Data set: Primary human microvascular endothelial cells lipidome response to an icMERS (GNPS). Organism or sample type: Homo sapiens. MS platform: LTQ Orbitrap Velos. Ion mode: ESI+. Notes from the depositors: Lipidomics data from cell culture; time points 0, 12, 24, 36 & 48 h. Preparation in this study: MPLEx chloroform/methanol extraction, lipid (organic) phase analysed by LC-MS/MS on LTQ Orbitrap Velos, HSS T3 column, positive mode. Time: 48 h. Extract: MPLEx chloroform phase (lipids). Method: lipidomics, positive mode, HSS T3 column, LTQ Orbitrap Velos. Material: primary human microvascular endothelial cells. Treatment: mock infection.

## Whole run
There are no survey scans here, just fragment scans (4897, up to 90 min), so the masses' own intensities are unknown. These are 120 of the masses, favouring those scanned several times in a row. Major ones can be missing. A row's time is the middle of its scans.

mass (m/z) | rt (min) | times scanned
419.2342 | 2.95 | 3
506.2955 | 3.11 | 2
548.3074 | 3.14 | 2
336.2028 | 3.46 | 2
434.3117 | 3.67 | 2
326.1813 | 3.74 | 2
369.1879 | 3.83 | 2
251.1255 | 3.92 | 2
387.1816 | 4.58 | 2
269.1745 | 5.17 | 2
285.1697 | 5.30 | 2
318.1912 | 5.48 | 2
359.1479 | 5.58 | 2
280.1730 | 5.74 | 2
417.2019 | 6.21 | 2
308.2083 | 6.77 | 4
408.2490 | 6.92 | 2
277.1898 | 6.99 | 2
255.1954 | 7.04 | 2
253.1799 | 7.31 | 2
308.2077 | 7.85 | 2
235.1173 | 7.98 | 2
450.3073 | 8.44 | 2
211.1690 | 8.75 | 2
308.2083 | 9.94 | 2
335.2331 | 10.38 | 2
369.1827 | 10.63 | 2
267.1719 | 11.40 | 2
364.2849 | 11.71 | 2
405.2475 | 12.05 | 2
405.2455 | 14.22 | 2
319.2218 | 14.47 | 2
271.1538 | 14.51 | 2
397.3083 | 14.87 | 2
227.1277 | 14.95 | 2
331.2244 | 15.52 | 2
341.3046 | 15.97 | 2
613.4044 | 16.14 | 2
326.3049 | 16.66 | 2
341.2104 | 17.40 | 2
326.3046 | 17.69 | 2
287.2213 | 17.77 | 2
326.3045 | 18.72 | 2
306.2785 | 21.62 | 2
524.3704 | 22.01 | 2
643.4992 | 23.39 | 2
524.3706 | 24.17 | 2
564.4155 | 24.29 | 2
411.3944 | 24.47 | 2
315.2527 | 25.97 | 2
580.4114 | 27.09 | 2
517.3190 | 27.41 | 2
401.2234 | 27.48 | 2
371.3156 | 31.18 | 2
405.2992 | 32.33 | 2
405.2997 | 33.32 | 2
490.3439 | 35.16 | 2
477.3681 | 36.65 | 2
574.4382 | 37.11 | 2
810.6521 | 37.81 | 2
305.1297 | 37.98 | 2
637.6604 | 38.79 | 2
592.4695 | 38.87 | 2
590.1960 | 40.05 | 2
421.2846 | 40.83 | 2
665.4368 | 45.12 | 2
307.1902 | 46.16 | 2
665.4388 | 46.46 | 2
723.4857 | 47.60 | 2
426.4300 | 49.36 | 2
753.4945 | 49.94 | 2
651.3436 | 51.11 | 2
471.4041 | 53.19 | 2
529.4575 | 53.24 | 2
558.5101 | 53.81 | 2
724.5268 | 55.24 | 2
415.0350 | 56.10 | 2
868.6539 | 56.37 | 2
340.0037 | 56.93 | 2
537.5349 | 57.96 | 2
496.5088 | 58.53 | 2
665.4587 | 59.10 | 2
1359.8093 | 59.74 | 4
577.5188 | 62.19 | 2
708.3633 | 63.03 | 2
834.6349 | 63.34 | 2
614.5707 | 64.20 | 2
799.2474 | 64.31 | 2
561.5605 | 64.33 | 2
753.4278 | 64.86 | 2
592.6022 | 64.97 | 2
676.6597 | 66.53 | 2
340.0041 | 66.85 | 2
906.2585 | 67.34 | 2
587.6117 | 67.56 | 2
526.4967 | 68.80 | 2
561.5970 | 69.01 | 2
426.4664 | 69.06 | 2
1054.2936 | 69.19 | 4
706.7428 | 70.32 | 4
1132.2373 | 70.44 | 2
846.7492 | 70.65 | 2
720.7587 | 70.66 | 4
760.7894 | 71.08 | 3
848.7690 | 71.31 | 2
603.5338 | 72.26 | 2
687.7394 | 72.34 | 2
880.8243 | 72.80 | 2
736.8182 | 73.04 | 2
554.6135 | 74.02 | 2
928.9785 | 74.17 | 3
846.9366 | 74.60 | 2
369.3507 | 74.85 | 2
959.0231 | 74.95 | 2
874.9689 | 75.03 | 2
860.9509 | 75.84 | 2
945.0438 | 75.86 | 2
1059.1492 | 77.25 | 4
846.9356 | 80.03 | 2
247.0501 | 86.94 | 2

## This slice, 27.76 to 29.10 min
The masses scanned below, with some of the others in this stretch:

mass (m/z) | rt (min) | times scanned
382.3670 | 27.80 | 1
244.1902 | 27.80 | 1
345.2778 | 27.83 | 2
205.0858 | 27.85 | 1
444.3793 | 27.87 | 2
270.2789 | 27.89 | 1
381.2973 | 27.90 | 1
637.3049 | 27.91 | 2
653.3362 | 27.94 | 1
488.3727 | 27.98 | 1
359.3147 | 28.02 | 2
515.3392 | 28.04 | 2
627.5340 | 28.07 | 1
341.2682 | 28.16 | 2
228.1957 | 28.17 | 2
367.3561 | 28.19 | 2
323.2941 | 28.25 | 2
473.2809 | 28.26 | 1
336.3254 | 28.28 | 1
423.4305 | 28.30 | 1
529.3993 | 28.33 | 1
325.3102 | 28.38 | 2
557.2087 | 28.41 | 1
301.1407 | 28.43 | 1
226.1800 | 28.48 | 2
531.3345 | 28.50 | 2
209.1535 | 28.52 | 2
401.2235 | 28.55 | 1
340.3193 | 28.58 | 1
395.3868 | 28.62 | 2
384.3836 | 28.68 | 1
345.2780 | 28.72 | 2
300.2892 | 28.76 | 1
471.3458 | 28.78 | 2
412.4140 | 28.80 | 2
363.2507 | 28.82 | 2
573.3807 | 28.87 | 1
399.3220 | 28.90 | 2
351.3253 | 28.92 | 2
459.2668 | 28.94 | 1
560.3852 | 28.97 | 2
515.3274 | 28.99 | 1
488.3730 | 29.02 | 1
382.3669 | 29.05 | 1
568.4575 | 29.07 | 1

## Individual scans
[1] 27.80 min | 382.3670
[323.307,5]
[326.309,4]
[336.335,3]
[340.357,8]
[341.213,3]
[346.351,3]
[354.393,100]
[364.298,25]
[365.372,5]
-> Best ion formula, uncertain: C24H48NO2+. A better scan would help confirm this. Much of the strong signal is not assigned to this ion.

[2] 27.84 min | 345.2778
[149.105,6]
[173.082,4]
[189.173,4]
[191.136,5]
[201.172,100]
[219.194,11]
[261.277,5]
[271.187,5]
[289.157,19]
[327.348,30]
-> Ion formula C23H37O2+; adduct and structure open. A better scan would help confirm this. Much of the strong signal is not assigned to this ion.

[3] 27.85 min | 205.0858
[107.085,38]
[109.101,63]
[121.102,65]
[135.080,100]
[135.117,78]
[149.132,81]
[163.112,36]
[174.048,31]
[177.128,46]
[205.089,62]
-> Best ion formula, uncertain: C12H13O3+.

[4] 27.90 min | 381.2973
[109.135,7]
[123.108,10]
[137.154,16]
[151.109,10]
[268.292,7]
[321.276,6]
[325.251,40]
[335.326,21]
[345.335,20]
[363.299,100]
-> Best ion formula, uncertain: C21H42NaO4+. A better scan would help confirm this.

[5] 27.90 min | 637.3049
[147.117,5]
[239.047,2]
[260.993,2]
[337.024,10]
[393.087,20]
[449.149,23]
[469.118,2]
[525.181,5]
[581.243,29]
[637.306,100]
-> Best ion formula, uncertain: C33H51O8P2+.
Peak assignments:
- 147.117: C11H15+
- 239.047: C11H12O4P+
- 260.993: C5H11O8P2+
- 337.024: C11H15O8P2+
- 393.087: C15H23O8P2+
- 449.149: C19H31O8P2+
- 469.118: C21H27O8P2+
- 525.181: C25H35O8P2+
- 581.243: C29H43O8P2+ loss of C4H8
- 637.306: precursor
Possible structures for C33H50O8P2 [M+H]+ (probability):
- CC(C)(C)c1ccc(OP2(=O)OCC3(CO2)COP(=O)(Oc2ccc(C(C)(C)C)cc2C(C)(C)C)OC3)c(C(C)(C)C)c1 0.41
- none of these 0.59

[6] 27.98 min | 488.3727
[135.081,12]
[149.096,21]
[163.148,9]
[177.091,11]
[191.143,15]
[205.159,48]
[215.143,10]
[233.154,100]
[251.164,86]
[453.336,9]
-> Likely formula C30H46O4 ([M+NH4]+, ion C30H50NO4+).
Peak assignments:
- 135.081: C9H11O+
- 149.096: C10H13O+
- 163.148: C12H19+
- 177.091: C11H13O2+
- 191.143: C13H19O+
- 205.159: C14H21O+
- 215.143: C15H19O+
- 233.154: C15H21O2+
- 251.164: C15H23O3+
- 453.336: C30H45O3+ loss of H2O + NH3

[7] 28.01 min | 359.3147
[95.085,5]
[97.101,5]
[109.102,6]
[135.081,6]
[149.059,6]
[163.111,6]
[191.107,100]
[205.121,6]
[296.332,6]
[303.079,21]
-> Best ion formula, uncertain: C21H43O4+. A better scan would help confirm this.

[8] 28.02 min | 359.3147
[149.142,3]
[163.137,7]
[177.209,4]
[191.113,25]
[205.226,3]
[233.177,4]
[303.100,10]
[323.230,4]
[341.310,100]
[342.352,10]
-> Best ion formula, uncertain: C21H43O4+. A better scan would help confirm this. Much of the strong signal is not assigned to this ion.

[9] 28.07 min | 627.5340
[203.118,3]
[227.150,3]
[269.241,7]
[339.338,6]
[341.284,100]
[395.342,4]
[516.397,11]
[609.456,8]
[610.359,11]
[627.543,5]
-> Best ion formula, uncertain: C41H71O4+.
Peak assignments:
- 341.284: C24H37O+

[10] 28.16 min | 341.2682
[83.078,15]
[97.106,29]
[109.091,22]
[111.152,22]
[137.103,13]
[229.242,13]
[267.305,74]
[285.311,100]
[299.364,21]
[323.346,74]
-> Ion formula C20H37O4+; adduct and structure open. A better scan would help confirm this. Much of the strong signal is not assigned to this ion.

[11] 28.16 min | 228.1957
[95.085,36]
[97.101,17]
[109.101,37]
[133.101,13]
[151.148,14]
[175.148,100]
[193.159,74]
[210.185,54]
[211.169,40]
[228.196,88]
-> Ion formula C13H26NO2+; adduct and structure open. Likely class: Fatty Acyls.
Peak assignments:
- 95.085: C7H11+
- 97.101: C7H13+
- 109.101: C8H13+
- 133.101: C10H13+
- 151.148: C11H19+ loss of C2H7NO2
- 175.148: C13H19+ loss of 2 H2O + NH3
- 193.159: C13H21O+ loss of H2O + NH3
- 210.185: C13H24NO+ loss of H2O
- 211.169: C13H23O2+ loss of NH3
- 228.196: precursor

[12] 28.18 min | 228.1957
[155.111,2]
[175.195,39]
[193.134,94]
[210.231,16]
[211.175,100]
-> Best ion formula, uncertain: C13H26NO2+. A better scan would help confirm this. Much of the strong signal is not assigned to this ion.

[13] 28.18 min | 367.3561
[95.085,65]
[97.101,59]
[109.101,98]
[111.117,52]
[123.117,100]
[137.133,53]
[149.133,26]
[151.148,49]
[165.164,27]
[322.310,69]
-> Likely formula C24H46O2 ([M+H]+, ion C24H47O2+).
Peak assignments:
- 95.085: C7H11+
- 97.101: C7H13+
- 109.101: C8H13+
- 111.117: C8H15+
- 123.117: C9H15+
- 137.133: C10H17+
- 149.133: C11H17+
- 151.148: C11H19+
- 165.164: C12H21+

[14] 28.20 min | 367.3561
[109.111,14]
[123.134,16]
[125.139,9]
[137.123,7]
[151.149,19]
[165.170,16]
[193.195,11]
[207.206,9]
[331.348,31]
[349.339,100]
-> Best ion formula, uncertain: C24H47O2+. Much of the strong signal is not assigned to this ion.

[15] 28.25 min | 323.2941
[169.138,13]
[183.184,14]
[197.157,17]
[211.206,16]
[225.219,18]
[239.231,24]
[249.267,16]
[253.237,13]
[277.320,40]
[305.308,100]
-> Ion formula C21H39O2+; adduct and structure open. A better scan would help confirm this. Much of the strong signal is not assigned to this ion.

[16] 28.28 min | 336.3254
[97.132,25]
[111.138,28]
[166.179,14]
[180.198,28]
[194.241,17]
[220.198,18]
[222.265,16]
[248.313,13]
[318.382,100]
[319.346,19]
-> Best ion formula, uncertain: C22H42NO+. A better scan would help confirm this. Much of the strong signal is not assigned to this ion.

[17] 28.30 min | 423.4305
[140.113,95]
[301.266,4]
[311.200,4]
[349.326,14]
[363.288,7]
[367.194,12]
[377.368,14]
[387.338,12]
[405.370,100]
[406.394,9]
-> Best ion formula, uncertain: C27H55N2O+. A better scan would help confirm this. Much of the strong signal is not assigned to this ion.

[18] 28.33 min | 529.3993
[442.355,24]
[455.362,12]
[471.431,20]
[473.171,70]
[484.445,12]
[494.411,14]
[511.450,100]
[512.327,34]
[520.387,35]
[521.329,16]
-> Best ion formula, uncertain: C32H53N2O4+. Much of the strong signal is not assigned to this ion.

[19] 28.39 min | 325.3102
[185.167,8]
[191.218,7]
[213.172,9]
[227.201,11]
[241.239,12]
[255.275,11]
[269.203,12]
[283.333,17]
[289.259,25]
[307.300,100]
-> Likely formula C21H40O2 ([M+H]+, ion C21H41O2+).
Peak assignments:
- 227.201: C14H27O2+ loss of C7H14
- 307.300: C21H39O+ loss of H2O

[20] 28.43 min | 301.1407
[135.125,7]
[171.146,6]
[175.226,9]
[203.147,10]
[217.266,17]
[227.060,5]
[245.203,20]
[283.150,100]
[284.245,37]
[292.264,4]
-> Best ion formula, uncertain: C16H22NaO4+. A better scan would help confirm this. Much of the strong signal is not assigned to this ion.

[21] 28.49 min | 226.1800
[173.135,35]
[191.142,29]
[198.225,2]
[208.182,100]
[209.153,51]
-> Best ion formula, uncertain: C13H24NO2+. Much of the strong signal is not assigned to this ion.

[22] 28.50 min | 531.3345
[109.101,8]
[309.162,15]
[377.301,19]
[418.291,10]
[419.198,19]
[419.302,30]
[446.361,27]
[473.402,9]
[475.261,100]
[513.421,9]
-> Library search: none. No formula scored well. Small ions: 109.101 C8H13+.

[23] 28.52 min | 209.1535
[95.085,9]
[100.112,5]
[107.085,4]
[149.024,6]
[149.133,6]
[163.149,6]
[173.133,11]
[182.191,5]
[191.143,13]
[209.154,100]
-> Likely formula C13H20O2 ([M+H]+, ion C13H21O2+).
Peak assignments:
- 95.085: C7H11+
- 107.085: C8H11+
- 149.133: C11H17+ loss of C2H4O2
- 163.149: C12H19+ loss of CH2O2
- 173.133: C13H17+ loss of 2 H2O
- 191.143: C13H19O+ loss of H2O
- 209.154: precursor

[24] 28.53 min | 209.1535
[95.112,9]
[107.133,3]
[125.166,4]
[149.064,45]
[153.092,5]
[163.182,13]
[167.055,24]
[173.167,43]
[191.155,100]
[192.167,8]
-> Best ion formula, uncertain: C13H21O2+. Another ion of the same compound would help confirm this. Much of the strong signal is not assigned to this ion.

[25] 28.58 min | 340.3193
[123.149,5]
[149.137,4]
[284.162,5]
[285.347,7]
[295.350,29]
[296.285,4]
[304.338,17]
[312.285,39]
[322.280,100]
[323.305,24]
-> Ion formula C21H42NO2+; adduct and structure open. A better scan would help confirm this. Much of the strong signal is not assigned to this ion.

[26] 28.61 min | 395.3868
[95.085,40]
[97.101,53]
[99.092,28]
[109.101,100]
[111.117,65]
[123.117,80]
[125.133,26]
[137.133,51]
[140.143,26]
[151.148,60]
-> Likely formula C26H50O2 ([M+H]+, ion C26H51O2+).
Peak assignments:
- 95.085: C7H11+
- 97.101: C7H13+
- 109.101: C8H13+
- 111.117: C8H15+
- 123.117: C9H15+
- 125.133: C9H17+
- 137.133: C10H17+
- 151.148: C11H19+

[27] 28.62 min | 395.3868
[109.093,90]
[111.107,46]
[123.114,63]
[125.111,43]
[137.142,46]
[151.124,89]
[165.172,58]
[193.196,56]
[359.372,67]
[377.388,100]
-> Ion formula C26H51O2+; adduct and structure open. A better scan would help confirm this. Much of the strong signal is not assigned to this ion.

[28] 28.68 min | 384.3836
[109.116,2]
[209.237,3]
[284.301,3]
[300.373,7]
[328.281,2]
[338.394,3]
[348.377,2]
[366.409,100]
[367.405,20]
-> Ion formula C24H50NO2+; adduct and structure open. Much of the strong signal is not assigned to this ion.

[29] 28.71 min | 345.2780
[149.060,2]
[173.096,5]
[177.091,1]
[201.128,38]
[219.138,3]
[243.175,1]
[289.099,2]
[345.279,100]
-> Ion formula C23H37O2+; adduct and structure open.
Peak assignments:
- 149.060: C9H9O2+
- 173.096: C12H13O+
- 201.128: C14H17O+
- 219.138: C14H19O2+
- 345.279: precursor

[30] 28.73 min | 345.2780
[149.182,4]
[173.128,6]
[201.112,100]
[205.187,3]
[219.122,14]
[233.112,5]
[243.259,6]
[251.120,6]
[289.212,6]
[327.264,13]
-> Ion formula C23H37O2+; adduct and structure open. A better scan would help confirm this. Much of the strong signal is not assigned to this ion.

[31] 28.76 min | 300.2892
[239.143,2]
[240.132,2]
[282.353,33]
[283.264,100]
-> Ion formula C18H38NO2+; adduct and structure open.
Peak assignments:
- 283.264: C18H35O2+ loss of NH3

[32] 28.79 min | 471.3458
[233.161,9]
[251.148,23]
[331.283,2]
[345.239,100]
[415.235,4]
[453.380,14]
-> Ion formula C30H47O4+; adduct and structure open. A better scan would help confirm this.

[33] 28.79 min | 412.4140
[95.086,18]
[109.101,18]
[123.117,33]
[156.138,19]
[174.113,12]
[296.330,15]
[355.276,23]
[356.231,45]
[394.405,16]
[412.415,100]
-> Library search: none. No formula scored well. Mass differences fit H2O to 394.405. Small ions: 174.113 C8H16NO3+, 123.117 C9H15+, 109.101 C8H13+, 95.086 C7H11+.

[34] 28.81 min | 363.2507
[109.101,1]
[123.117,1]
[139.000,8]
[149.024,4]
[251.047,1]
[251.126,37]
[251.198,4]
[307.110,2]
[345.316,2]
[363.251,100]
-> [M+Na]+ of C20H36O4; best candidate, uncertain: Bis(2-ethylhexyl), CCCCC(CC)COC(=O)C=CC(=O)OCC(CC)CCCC. Likely class: Fatty Acyls.
Peak assignments:
- 139.000: C4H4NaO4+
- 251.126: C12H20NaO4+
- 251.198: C14H28NaO2+
- 363.251: precursor
Possible structures for C20H36O4 [M+Na]+ (probability):
- Bis(2-ethylhexyl), CCCCC(CC)COC(=O)C=CC(=O)OCC(CC)CCCC 0.50
- 2-Butenedioic acid (2Z)-, dioctyl ester, CCCCCCCCOC(=O)C=CC(=O)OCCCCCCCC 0.07
- bis(6-methylheptyl) (Z)-but-2-enedioate, CC(C)CCCCCOC(=O)C=CC(=O)OCCCCCC(C)C 0.03
- none of these 0.40

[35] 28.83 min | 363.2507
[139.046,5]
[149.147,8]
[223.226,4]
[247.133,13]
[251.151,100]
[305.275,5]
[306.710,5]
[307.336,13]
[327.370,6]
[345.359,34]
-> Ion formula C20H36NaO4+; adduct and structure open. A better scan would help confirm this. Much of the strong signal is not assigned to this ion.

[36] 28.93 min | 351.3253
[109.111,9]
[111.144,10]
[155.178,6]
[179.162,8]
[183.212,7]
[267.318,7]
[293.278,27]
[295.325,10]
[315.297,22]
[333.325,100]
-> Ion formula C23H43O2+; adduct and structure open. A better scan would help confirm this. Much of the strong signal is not assigned to this ion.

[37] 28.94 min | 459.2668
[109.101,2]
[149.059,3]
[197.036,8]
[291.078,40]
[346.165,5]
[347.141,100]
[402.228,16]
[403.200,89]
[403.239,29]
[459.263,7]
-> Best ion formula, uncertain: C27H40O4P+.
Peak assignments:
- 197.036: C9H10O3P+
- 291.078: C15H16O4P+
- 347.141: C19H24O4P+
- 403.239: C24H36O3P+ loss of C3H4O
- 459.263: precursor

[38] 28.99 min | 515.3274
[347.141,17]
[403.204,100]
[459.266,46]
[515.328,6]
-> Likely formula C31H47O4P ([M+H]+, ion C31H48O4P+).
Peak assignments:
- 347.141: C19H24O4P+
- 403.204: C23H32O4P+
- 459.266: C27H40O4P+ loss of C4H8
- 515.328: precursor

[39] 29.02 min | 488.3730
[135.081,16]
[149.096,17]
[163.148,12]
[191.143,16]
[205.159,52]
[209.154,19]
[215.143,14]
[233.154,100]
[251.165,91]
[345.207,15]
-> Ion formula C30H50NO4+; adduct and structure open.
Peak assignments:
- 135.081: C9H11O+
- 149.096: C10H13O+
- 163.148: C12H19+
- 191.143: C13H19O+
- 205.159: C14H21O+
- 209.154: C13H21O2+
- 215.143: C15H19O+
- 233.154: C15H21O2+
- 251.165: C15H23O3+
- 345.207: C21H29O4+

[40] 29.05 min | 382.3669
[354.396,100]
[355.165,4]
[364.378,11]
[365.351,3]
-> Best ion formula, uncertain: C24H48NO2+. Much of the strong signal is not assigned to this ion.

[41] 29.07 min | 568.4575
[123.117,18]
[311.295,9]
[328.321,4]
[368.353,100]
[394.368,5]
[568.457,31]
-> Likely formula C33H61NO6 ([M+H]+, ion C33H62NO6+).
Peak assignments:
- 123.117: C9H15+
- 311.295: C20H39O2+
- 368.353: C23H46NO2+
- 394.368: C25H48NO2+
- 568.457: precursor
Possible structures for C33H61NO6 [M+H]+ (probability):
- CCCCCCCCCCCCCCCCCC(=O)OCCN1C(C)(C)CC(OC(=O)CCC(=O)O)CC1(C)C (in silico) 0.21
- none of these 0.79

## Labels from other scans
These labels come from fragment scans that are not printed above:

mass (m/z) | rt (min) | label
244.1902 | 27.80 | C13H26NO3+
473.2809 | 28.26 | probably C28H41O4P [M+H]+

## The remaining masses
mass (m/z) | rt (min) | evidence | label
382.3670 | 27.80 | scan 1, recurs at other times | tentatively C24H48NO2+ (the spectrum may be mixed) (perhaps background, or a peak's tail)
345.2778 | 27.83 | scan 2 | probably C23H37O2+ (the spectrum may be mixed)
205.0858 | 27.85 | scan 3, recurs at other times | tentatively C12H13O3+ (perhaps background, or a peak's tail)
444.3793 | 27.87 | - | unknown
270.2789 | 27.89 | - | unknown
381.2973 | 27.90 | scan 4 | tentatively C21H42NaO4+
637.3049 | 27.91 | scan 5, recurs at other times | tentatively C33H51O8P2+ (perhaps background, or a peak's tail)
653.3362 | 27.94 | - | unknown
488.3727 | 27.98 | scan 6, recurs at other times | probably C30H46O4 [M+NH4]+ (perhaps background, or a peak's tail)
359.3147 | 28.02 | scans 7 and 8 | tentatively C21H43O4+
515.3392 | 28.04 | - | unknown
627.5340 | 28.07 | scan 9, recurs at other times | tentatively C41H71O4+ (perhaps background, or a peak's tail)
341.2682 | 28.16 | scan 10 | probably C20H37O4+ (the spectrum may be mixed)
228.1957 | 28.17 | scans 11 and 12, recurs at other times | C13H26NO2+ (perhaps background, or a peak's tail)
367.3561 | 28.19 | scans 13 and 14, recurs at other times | probably C24H46O2 [M+H]+ (perhaps background, or a peak's tail)
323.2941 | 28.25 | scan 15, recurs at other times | probably C21H39O2+ (the spectrum may be mixed) (perhaps background, or a peak's tail)
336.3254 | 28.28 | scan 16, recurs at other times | tentatively C22H42NO+ (the spectrum may be mixed) (perhaps background, or a peak's tail)
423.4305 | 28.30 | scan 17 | tentatively C27H55N2O+ (the spectrum may be mixed)
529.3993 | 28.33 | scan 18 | tentatively C32H53N2O4+ (the spectrum may be mixed)
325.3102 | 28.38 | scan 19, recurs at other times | probably C21H40O2 [M+H]+ (perhaps background, or a peak's tail)
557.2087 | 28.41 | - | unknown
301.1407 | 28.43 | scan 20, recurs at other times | tentatively C16H22NaO4+ (the spectrum may be mixed) (perhaps background, or a peak's tail)
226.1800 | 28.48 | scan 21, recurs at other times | tentatively C13H24NO2+ (the spectrum may be mixed) (perhaps background, or a peak's tail)
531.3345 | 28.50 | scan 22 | unknown
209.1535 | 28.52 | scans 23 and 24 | probably C13H20O2 [M+H]+
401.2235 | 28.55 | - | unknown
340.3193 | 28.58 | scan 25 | probably C21H42NO2+ (the spectrum may be mixed)
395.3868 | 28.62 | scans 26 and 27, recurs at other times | probably C26H50O2 [M+H]+ (perhaps background, or a peak's tail)
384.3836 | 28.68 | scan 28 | probably C24H50NO2+ (the spectrum may be mixed)
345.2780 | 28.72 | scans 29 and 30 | C23H37O2+
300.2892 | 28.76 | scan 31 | C18H38NO2+
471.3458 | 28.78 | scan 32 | probably C30H47O4+
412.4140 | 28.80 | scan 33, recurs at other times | unknown (perhaps background, or a peak's tail)
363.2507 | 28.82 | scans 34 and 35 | tentatively Bis(2-ethylhexyl), C20H36O4 [M+Na]+, usually a lab contaminant
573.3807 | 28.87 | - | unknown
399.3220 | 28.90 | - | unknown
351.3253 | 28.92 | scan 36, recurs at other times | probably C23H43O2+ (the spectrum may be mixed) (perhaps background, or a peak's tail)
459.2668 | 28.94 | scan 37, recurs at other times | tentatively C27H40O4P+ (perhaps background, or a peak's tail)
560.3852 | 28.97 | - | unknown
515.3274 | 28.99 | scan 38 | probably C31H47O4P [M+H]+
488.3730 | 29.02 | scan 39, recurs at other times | C30H50NO4+ (perhaps background, or a peak's tail)
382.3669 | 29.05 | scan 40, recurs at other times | tentatively C24H48NO2+ (the spectrum may be mixed) (perhaps background, or a peak's tail)
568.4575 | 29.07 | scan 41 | probably C33H61NO6 [M+H]+